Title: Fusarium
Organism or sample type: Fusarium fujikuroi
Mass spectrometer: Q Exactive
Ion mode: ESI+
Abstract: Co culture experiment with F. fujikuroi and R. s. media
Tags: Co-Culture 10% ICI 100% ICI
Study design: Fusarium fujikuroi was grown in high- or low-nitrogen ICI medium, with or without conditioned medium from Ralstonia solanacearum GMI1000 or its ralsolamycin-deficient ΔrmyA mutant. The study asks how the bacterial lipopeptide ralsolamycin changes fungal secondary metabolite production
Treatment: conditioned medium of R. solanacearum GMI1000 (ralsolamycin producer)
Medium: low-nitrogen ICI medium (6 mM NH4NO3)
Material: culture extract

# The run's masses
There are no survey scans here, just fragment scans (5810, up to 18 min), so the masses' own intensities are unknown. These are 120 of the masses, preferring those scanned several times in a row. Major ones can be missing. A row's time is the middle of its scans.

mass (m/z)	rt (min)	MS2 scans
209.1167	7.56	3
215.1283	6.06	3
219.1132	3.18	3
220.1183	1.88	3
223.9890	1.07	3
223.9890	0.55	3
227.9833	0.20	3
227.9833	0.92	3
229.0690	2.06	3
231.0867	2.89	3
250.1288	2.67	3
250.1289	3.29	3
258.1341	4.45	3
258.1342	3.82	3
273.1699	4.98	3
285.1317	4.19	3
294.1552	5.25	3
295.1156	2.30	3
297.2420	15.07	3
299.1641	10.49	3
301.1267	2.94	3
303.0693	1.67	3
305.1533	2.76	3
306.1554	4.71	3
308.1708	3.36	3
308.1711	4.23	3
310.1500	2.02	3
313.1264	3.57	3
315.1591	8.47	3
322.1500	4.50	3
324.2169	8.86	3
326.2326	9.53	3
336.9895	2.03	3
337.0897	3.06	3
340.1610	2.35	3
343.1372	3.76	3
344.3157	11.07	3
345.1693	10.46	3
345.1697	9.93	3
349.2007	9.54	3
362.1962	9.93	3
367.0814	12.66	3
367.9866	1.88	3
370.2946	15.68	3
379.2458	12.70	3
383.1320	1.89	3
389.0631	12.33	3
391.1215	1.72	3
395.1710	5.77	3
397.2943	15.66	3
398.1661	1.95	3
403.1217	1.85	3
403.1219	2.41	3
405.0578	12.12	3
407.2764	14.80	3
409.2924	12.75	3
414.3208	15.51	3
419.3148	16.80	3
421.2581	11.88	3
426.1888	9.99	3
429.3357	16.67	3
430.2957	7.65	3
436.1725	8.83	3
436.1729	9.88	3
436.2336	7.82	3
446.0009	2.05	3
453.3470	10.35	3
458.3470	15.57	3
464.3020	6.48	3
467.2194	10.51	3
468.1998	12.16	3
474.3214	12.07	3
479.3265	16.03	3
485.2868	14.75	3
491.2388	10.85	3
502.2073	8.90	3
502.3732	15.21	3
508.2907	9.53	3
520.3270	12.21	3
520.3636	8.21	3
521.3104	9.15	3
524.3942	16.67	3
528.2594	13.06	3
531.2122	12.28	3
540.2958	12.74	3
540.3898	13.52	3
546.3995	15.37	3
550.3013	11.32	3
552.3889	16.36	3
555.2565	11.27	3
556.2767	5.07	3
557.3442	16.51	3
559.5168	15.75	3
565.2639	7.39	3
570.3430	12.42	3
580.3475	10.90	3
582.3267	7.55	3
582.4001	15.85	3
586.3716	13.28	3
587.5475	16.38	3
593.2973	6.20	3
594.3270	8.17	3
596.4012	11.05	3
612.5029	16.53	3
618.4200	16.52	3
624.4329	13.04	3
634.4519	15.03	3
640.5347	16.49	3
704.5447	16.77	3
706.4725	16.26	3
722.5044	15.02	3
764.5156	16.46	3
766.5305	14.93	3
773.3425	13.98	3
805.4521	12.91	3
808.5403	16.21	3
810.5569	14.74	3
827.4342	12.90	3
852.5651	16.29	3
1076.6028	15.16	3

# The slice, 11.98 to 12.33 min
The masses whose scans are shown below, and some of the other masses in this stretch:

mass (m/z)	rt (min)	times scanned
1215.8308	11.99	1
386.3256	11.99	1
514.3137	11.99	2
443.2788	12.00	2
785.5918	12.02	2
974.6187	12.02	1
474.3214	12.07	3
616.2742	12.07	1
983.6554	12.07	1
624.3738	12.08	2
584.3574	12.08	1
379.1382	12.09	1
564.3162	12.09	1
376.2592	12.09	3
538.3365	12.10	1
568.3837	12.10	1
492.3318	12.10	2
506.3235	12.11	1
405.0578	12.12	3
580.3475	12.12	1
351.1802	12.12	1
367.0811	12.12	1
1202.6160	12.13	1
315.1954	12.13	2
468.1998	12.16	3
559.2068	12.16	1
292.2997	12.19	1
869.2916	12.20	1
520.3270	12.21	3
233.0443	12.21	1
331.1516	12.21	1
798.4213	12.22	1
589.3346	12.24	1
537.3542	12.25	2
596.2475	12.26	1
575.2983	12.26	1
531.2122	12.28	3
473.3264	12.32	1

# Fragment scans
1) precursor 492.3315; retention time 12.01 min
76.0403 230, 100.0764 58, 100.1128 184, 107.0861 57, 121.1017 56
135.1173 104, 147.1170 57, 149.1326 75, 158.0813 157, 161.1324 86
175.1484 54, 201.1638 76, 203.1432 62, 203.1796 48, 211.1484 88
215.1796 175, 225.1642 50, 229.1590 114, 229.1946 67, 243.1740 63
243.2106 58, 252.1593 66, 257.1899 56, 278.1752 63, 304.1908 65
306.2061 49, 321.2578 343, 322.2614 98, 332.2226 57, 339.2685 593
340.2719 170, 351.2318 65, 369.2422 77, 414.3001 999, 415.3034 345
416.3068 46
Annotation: Ion C28H46NO6+, likely [M+H]+ of C28H45NO6; structure open.
Peak assignments:
- 76.0403 = C2H6NO2+
- 100.0764 = C5H10NO+
- 100.1128 = C6H14N+
- 107.0861 = C8H11+
- 121.1017 = C9H13+
- 135.1173 = C10H15+
- 147.1170 = C11H15+
- 149.1326 = C11H17+
- 158.0813 = C7H12NO3+
- 161.1324 = C12H17+
- 175.1484 = C13H19+
- 201.1638 = C15H21+
- 203.1432 = C14H19O+
- 203.1796 = C15H23+
- 211.1484 = C16H19+
- 215.1796 = C16H23+
- 225.1642 = C17H21+
- 229.1590 = C16H21O+
- 229.1946 = C17H25+
- 243.1740 = C17H23O+
- 243.2106 = C18H27+
- 252.1593 = C14H22NO3+
- 257.1899 = C18H25O+
- 278.1752 = C16H24NO3+
- 304.1908 = C18H26NO3+ (C10H20O3 lost)
- 306.2061 = C18H28NO3+ (C10H18O3 lost)
- 332.2226 = C20H30NO3+ (C8H16O3 lost)
- 339.2685 = C24H35O+ (C4H11NO5 lost)
- 414.3001 = C26H40NO3+ (C2H6O3 lost)

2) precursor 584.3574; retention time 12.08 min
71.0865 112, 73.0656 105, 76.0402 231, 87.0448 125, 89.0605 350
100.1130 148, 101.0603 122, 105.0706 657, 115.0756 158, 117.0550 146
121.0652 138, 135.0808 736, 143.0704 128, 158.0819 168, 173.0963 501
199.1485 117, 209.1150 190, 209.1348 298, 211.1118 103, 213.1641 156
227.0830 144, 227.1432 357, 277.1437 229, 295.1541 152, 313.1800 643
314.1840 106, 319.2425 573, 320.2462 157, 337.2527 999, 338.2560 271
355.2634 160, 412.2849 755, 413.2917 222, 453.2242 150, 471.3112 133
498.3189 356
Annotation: Fragments with one fitting formula: 158.0819 C7H12NO3+, 117.0550 C5H9O3+, 105.0706 C8H9+, 101.0603 C5H9O2+, 100.1130 C6H14N+, 89.0605 C4H9O2+, 87.0448 C4H7O2+, 76.0402 C2H6NO2+, 73.0656 C4H9O+, 71.0865 C5H11+. Commonly read as 89.0605 (polyethylene glycol unit), though other structures fit.

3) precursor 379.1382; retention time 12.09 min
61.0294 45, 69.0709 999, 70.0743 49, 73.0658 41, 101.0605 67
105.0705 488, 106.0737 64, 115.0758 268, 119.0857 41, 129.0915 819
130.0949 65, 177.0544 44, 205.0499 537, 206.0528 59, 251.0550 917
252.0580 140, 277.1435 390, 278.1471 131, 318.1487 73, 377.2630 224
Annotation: Ion C19H23O8+, likely [M+H]+ of C19H22O8; structure open.
Peak assignments:
- 61.0294 = C2H5O2+
- 69.0709 = C5H9+
- 73.0658 = C4H9O+
- 101.0605 = C5H9O2+
- 105.0705 = C8H9+
- 115.0758 = C6H11O2+
- 119.0857 = C9H11+
- 129.0915 = C7H13O2+
- 177.0544 = C10H9O3+
- 205.0499 = C11H9O4+ (C8H14O4 lost)
- 251.0550 = C12H11O6+ (C7H12O2 lost)
- 277.1435 = C16H21O4+ (C3H2O4 lost)

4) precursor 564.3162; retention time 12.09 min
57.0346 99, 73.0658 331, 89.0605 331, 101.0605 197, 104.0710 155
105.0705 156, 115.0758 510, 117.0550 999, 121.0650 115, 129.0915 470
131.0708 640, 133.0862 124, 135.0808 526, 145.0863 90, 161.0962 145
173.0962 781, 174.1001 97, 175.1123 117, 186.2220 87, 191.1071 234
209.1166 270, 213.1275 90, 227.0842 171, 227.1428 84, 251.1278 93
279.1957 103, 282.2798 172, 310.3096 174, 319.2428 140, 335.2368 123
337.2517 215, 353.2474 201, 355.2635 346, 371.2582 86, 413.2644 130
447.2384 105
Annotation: Fragments with one fitting formula: 131.0708 C6H11O3+, 129.0915 C7H13O2+, 117.0550 C5H9O3+, 115.0758 C6H11O2+, 105.0705 C8H9+, 104.0710 C4H10NO2+, 101.0605 C5H9O2+, 89.0605 C4H9O2+, 73.0658 C4H9O+. Commonly read as 89.0605 (polyethylene glycol unit), though other structures fit.

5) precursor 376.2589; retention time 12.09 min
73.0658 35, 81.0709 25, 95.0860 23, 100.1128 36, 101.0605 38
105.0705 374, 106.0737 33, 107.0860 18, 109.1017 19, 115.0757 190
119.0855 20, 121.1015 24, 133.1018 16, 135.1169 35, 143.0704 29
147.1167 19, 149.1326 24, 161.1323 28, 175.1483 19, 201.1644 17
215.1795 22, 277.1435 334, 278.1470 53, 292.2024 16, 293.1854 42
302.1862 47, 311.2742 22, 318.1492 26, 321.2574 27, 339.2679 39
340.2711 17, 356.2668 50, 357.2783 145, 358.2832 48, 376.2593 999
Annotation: Ion C21H34N3O3+, likely [M+H]+ of C21H33N3O3; structure open.
Peak assignments:
- 73.0658 = C4H9O+
- 81.0709 = C6H9+
- 95.0860 = C7H11+
- 100.1128 = C6H14N+
- 101.0605 = C5H9O2+
- 105.0705 = C8H9+
- 107.0860 = C8H11+
- 109.1017 = C8H13+
- 115.0757 = C6H11O2+
- 119.0855 = C9H11+
- 121.1015 = C9H13+
- 133.1018 = C10H13+
- 135.1169 = C10H15+
- 143.0704 = C7H11O3+
- 147.1167 = C11H15+
- 149.1326 = C11H17+
- 161.1323 = C12H17+
- 175.1483 = C13H19+
- 201.1644 = C15H21+ (C6H13N3O3 lost)
- 215.1795 = C16H23+ (C5H11N3O3 lost)
- 277.1435 = C14H19N3O3+•
- 292.2024 = C16H26N3O2+ (C5H8O lost)
- 293.1854 = C16H25N2O3+ (C5H9N lost)
- 302.1862 = C17H24N3O2+ (C4H10O lost)
- 376.2593 = C21H34N3O3+ (precursor)
Possible structures for C21H33N3O3 [M+H]+ (probability):
- CC(C)(C)C(=O)Nc1cc(NC(=O)C(C)(C)C)cc(NC(=O)C(C)(C)C)c1, p=27%
- something else, p=73%

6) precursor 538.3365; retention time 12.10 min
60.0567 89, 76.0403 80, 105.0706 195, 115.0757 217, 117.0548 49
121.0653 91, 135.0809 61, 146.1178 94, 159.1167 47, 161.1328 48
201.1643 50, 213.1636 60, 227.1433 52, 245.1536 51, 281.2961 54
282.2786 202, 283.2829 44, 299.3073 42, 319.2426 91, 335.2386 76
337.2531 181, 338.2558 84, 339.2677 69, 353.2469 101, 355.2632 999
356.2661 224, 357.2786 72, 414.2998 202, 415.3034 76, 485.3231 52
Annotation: Ion formula probably C29H48NO8+.
Peak assignments:
- 76.0403 = C2H6NO2+
- 105.0706 = C8H9+
- 115.0757 = C6H11O2+
- 117.0548 = C5H9O3+
- 146.1178 = C7H16NO2+
- 159.1167 = C12H15+
- 161.1328 = C12H17+
- 201.1643 = C15H21+
- 213.1636 = C16H21+
- 227.1433 = C16H19O+
- 245.1536 = C16H21O2+
- 282.2786 = C18H36NO+
- 339.2677 = C24H35O+ (C5H13NO7 lost)
- 355.2632 = C24H35O2+ (C5H13NO6 lost)
- 357.2786 = C24H37O2+ (C5H11NO6 lost)
- 414.2998 = C26H40NO3+ (C3H8O5 lost)

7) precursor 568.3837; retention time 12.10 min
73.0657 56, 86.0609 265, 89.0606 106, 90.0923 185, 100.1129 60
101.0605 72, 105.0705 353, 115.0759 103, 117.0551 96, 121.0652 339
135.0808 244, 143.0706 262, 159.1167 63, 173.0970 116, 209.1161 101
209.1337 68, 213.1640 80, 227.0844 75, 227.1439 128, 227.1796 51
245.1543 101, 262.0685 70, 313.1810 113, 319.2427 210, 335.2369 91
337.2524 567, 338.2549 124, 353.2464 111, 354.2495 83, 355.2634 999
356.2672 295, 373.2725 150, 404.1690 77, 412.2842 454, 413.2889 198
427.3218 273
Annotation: Ion formula probably C31H54NO8+.
Peak assignments:
- 73.0657 = C4H9O+
- 101.0605 = C5H9O2+
- 105.0705 = C8H9+
- 115.0759 = C6H11O2+
- 117.0551 = C5H9O3+
- 143.0706 = C7H11O3+
- 159.1167 = C12H15+
- 173.0970 = C12H13O+
- 209.1337 = C16H17+
- 213.1640 = C16H21+
- 227.1439 = C16H19O+
- 227.1796 = C17H23+
- 245.1543 = C16H21O2+
- 354.2495 = C16H36NO7+
- 412.2842 = C23H40O6+•
- 427.3218 = C28H43O3+

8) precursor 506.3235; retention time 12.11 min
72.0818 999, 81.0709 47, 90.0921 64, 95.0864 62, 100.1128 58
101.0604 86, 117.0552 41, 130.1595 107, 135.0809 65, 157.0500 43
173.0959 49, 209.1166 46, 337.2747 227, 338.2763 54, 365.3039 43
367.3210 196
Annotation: Ion C25H49NO7P+, likely [M+H]+ of C25H48NO7P; structure open. Class: Glycerophospholipids.
Peak assignments:
- 72.0818 = C4H10N+
- 81.0709 = C6H9+
- 90.0921 = C4H12NO+
- 95.0864 = C7H11+
- 100.1128 = C6H14N+
- 101.0604 = C5H9O2+
- 117.0552 = C5H9O3+
- 130.1595 = C8H20N+
- 157.0500 = C7H9O4+
- 173.0959 = C12H13O+
- 337.2747 = C21H37O3+ (C4H12NO4P lost)
- 367.3210 = C23H43O3+ (C2H6NO4P lost)
Possible structures for C25H48NO7P [M+H]+ (probability):
- CCCCCC=CCC=CCCCCCCCC(=O)OC(CO)COP(=O)(O)OCCN(C)C, p=14%
- CCCCCC=CCC=CCCCCCCCC(=O)OCC(O)COP(=O)(O)OCCN(C)C (in silico), p=10%
- something else, p=76%

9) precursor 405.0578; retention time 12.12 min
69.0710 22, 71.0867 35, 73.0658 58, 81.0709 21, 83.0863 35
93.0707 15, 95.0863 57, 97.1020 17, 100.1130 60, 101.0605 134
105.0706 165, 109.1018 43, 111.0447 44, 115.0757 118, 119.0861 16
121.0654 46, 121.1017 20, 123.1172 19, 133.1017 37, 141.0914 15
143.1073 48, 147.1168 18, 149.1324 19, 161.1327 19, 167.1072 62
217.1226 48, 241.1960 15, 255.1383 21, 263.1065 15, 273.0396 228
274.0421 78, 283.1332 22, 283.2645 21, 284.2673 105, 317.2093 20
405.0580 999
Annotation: Ion C20H14NaO8+, likely [M+Na]+ of C20H14O8; structure open.

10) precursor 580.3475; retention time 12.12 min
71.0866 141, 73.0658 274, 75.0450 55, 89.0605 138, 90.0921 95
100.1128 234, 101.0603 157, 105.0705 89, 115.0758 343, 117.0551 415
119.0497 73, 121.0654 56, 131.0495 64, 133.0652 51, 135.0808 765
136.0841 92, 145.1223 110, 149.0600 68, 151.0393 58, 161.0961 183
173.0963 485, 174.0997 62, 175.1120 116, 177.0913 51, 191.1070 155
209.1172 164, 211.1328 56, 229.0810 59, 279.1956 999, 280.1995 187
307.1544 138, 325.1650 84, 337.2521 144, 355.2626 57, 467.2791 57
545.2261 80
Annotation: Ranked ion formulas (unconfirmed): C31H50NO9+ 0.78. Under C31H50NO9+: fragments: 467.2791 C29H39O5+, 355.2626 C24H35O2+, 337.2521 C24H33O+, 325.1650 C17H25O6+, 307.1544 C17H23O5+, 279.1956 C17H27O3+, 211.1328 C12H19O3+, 209.1172 C12H17O3+, 191.1070 C12H15O2+, 177.0913 C11H13O2+, 175.1120 C12H15O+, 173.0963 C12H13O+, 161.0961 C11H13O+, 151.0393 C8H7O3+, 149.0600 C9H9O2+, 145.1223 C8H17O2+, 133.0652 C9H9O+, 131.0495 C9H7O+, 119.0497 C8H7O+, 117.0551 C5H9O3+, 115.0758 C6H11O2+, 105.0705 C8H9+, 101.0603 C5H9O2+, 75.0450 C3H7O2+, 73.0658 C4H9O+, 71.0866 C5H11+.

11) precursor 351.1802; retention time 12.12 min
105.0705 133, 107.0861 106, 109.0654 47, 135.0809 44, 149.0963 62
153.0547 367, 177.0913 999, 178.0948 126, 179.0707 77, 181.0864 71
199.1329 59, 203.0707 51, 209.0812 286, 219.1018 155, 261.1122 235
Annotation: Ion C19H27O6+, likely [M+H]+ of C19H26O6; structure open.
Peak assignments:
- 105.0705 = C8H9+
- 107.0861 = C8H11+
- 109.0654 = C7H9O+
- 149.0963 = C10H13O+
- 153.0547 = C8H9O3+ (C11H18O3 lost)
- 177.0913 = C11H13O2+ (C8H14O4 lost)
- 179.0707 = C10H11O3+ (C9H16O3 lost)
- 181.0864 = C10H13O3+ (C9H14O3 lost)
- 199.1329 = C11H19O3+ (C8H8O3 lost)
- 203.0707 = C12H11O3+ (C7H16O3 lost)
- 209.0812 = C11H13O4+ (C8H14O2 lost)
- 219.1018 = C13H15O3+ (C6H12O3 lost)
- 261.1122 = C15H17O4+ (C4H10O2 lost)

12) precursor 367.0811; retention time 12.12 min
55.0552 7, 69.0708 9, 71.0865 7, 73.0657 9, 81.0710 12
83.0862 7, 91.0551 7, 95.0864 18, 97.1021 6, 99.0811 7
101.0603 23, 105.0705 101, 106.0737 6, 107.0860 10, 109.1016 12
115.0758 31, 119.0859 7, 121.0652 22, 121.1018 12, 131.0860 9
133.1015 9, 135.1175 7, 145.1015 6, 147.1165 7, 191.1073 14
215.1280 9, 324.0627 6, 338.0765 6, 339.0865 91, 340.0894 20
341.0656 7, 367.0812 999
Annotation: Ranked ion formulas (unconfirmed): C20H15O7+ 0.87. Under C20H15O7+: assigned product ions: 341.0656 C18H13O7+, 339.0865 C19H15O6+, 105.0705 C8H9+, 91.0551 C7H7+, 55.0552 C4H7+. Mass differences fit CO to 339.0865.

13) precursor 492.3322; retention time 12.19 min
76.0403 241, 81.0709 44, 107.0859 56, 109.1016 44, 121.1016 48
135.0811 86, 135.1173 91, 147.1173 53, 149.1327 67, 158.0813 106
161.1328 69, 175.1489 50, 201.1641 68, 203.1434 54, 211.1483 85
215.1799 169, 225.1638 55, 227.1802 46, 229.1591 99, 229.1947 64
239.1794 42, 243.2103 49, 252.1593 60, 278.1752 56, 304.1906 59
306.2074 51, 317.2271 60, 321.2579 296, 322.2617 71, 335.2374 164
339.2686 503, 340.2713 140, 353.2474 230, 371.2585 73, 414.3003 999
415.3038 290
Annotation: Ion C28H46NO6+, likely [M+H]+ of C28H45NO6; structure open. Class: Steroids and steroid derivatives.
Peak assignments:
- 76.0403 = C2H6NO2+
- 81.0709 = C6H9+
- 107.0859 = C8H11+
- 109.1016 = C8H13+
- 121.1016 = C9H13+
- 135.1173 = C10H15+
- 147.1173 = C11H15+
- 149.1327 = C11H17+
- 158.0813 = C7H12NO3+
- 161.1328 = C12H17+
- 175.1489 = C13H19+
- 201.1641 = C15H21+
- 203.1434 = C14H19O+
- 211.1483 = C16H19+
- 215.1799 = C16H23+
- 225.1638 = C17H21+
- 227.1802 = C17H23+
- 229.1591 = C16H21O+
- 229.1947 = C17H25+
- 239.1794 = C18H23+
- 243.2103 = C18H27+
- 252.1593 = C14H22NO3+
- 278.1752 = C16H24NO3+
- 304.1906 = C18H26NO3+ (C10H20O3 lost)
- 306.2074 = C18H28NO3+ (C10H18O3 lost)
- 339.2686 = C24H35O+ (C4H11NO5 lost)
- 371.2585 = C24H35O3+ (C4H11NO3 lost)
- 414.3003 = C26H40NO3+ (C2H6O3 lost)

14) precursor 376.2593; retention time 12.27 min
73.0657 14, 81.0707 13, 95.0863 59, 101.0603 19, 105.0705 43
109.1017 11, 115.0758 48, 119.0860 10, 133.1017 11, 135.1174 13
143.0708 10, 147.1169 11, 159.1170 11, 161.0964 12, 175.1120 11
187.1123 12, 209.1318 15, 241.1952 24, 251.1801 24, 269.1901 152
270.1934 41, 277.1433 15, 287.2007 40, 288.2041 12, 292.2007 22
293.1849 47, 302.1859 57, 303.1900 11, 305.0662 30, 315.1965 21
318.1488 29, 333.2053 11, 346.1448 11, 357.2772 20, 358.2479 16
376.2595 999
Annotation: Ion C21H34N3O3+, likely [M+H]+ of C21H33N3O3; structure open. This scan alone may not settle the call.
Peak assignments:
- 73.0657 = C4H9O+
- 81.0707 = C6H9+
- 95.0863 = C7H11+
- 101.0603 = C5H9O2+
- 105.0705 = C8H9+
- 109.1017 = C8H13+
- 115.0758 = C6H11O2+
- 119.0860 = C9H11+
- 133.1017 = C10H13+
- 135.1174 = C10H15+
- 143.0708 = C7H11O3+
- 147.1169 = C11H15+
- 159.1170 = C12H15+
- 161.0964 = C11H13O+
- 175.1120 = C12H15O+
- 187.1123 = C13H15O+ (C8H19N3O2 lost)
- 241.1952 = C18H25+ (C3H9N3O3 lost)
- 251.1801 = C19H23+
- 269.1901 = C19H25O+ (C2H9N3O2 lost)
- 277.1433 = C14H19N3O3+•
- 287.2007 = C19H27O2+ (C2H7N3O lost)
- 302.1859 = C17H24N3O2+ (C4H10O lost)
- 315.1965 = C20H27O3+ (CH7N3 lost)
- 376.2595 = C21H34N3O3+ (precursor)
Possible structures for C21H33N3O3 [M+H]+ (probability):
- CC(C)(C)C(=O)Nc1cc(NC(=O)C(C)(C)C)cc(NC(=O)C(C)(C)C)c1, p=32%
- something else, p=68%

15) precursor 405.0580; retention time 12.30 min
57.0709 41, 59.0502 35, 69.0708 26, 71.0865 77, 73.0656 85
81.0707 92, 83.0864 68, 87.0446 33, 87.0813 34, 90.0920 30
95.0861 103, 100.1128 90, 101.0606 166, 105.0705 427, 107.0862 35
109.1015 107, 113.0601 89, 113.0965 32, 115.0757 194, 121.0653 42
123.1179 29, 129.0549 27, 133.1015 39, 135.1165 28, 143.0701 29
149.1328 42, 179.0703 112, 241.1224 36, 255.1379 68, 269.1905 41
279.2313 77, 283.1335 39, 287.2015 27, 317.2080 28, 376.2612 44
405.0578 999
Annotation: Ion formula probably C20H14NaO8+. This scan alone may not settle the call.

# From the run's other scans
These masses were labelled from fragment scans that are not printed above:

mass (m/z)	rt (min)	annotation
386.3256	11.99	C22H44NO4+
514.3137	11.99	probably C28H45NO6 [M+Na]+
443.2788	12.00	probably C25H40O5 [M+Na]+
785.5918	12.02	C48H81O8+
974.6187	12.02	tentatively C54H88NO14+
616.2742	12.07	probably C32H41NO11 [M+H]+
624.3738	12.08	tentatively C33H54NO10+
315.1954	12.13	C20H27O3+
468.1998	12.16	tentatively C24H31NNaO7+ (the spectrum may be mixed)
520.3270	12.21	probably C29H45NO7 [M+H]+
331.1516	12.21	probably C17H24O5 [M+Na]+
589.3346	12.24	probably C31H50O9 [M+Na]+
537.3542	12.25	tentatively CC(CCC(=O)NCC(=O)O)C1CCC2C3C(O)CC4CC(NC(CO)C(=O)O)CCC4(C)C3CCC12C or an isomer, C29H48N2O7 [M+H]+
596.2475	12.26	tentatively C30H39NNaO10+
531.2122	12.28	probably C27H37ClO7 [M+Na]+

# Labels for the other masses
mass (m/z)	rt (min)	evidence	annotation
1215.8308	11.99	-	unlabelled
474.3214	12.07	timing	probably [M+H-H2O]+ of the molecule that gives 492.3318 (C28H45NO6)
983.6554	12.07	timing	probably [2M+H]+ of the molecule that gives 492.3318 (C28H45NO6)
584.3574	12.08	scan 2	unlabelled
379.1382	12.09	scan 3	probably C19H22O8 [M+H]+
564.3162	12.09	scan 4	unlabelled
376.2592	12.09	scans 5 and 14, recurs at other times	probably C21H33N3O3 [M+H]+ (perhaps background, or a peak's tail)
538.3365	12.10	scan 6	tentatively C29H48NO8+
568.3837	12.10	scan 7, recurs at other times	tentatively C31H54NO8+ (perhaps background, or a peak's tail)
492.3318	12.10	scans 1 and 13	probably C28H45NO6 [M+H]+
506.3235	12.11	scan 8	probably C25H48NO7P [M+H]+
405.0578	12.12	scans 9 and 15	probably C20H14O8 [M+Na]+
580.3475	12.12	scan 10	unlabelled
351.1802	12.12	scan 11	probably C19H26O6 [M+H]+
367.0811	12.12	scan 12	unlabelled
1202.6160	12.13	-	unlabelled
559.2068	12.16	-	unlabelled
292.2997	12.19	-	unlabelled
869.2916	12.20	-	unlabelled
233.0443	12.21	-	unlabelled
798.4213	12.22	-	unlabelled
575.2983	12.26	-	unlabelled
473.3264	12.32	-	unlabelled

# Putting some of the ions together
- At 12.10 min, 3 masses probably come from one molecule, C28H45NO6: 492.3318 [M+H]+, 474.3214 [M+H-H2O]+ and 983.6554 [2M+H]+.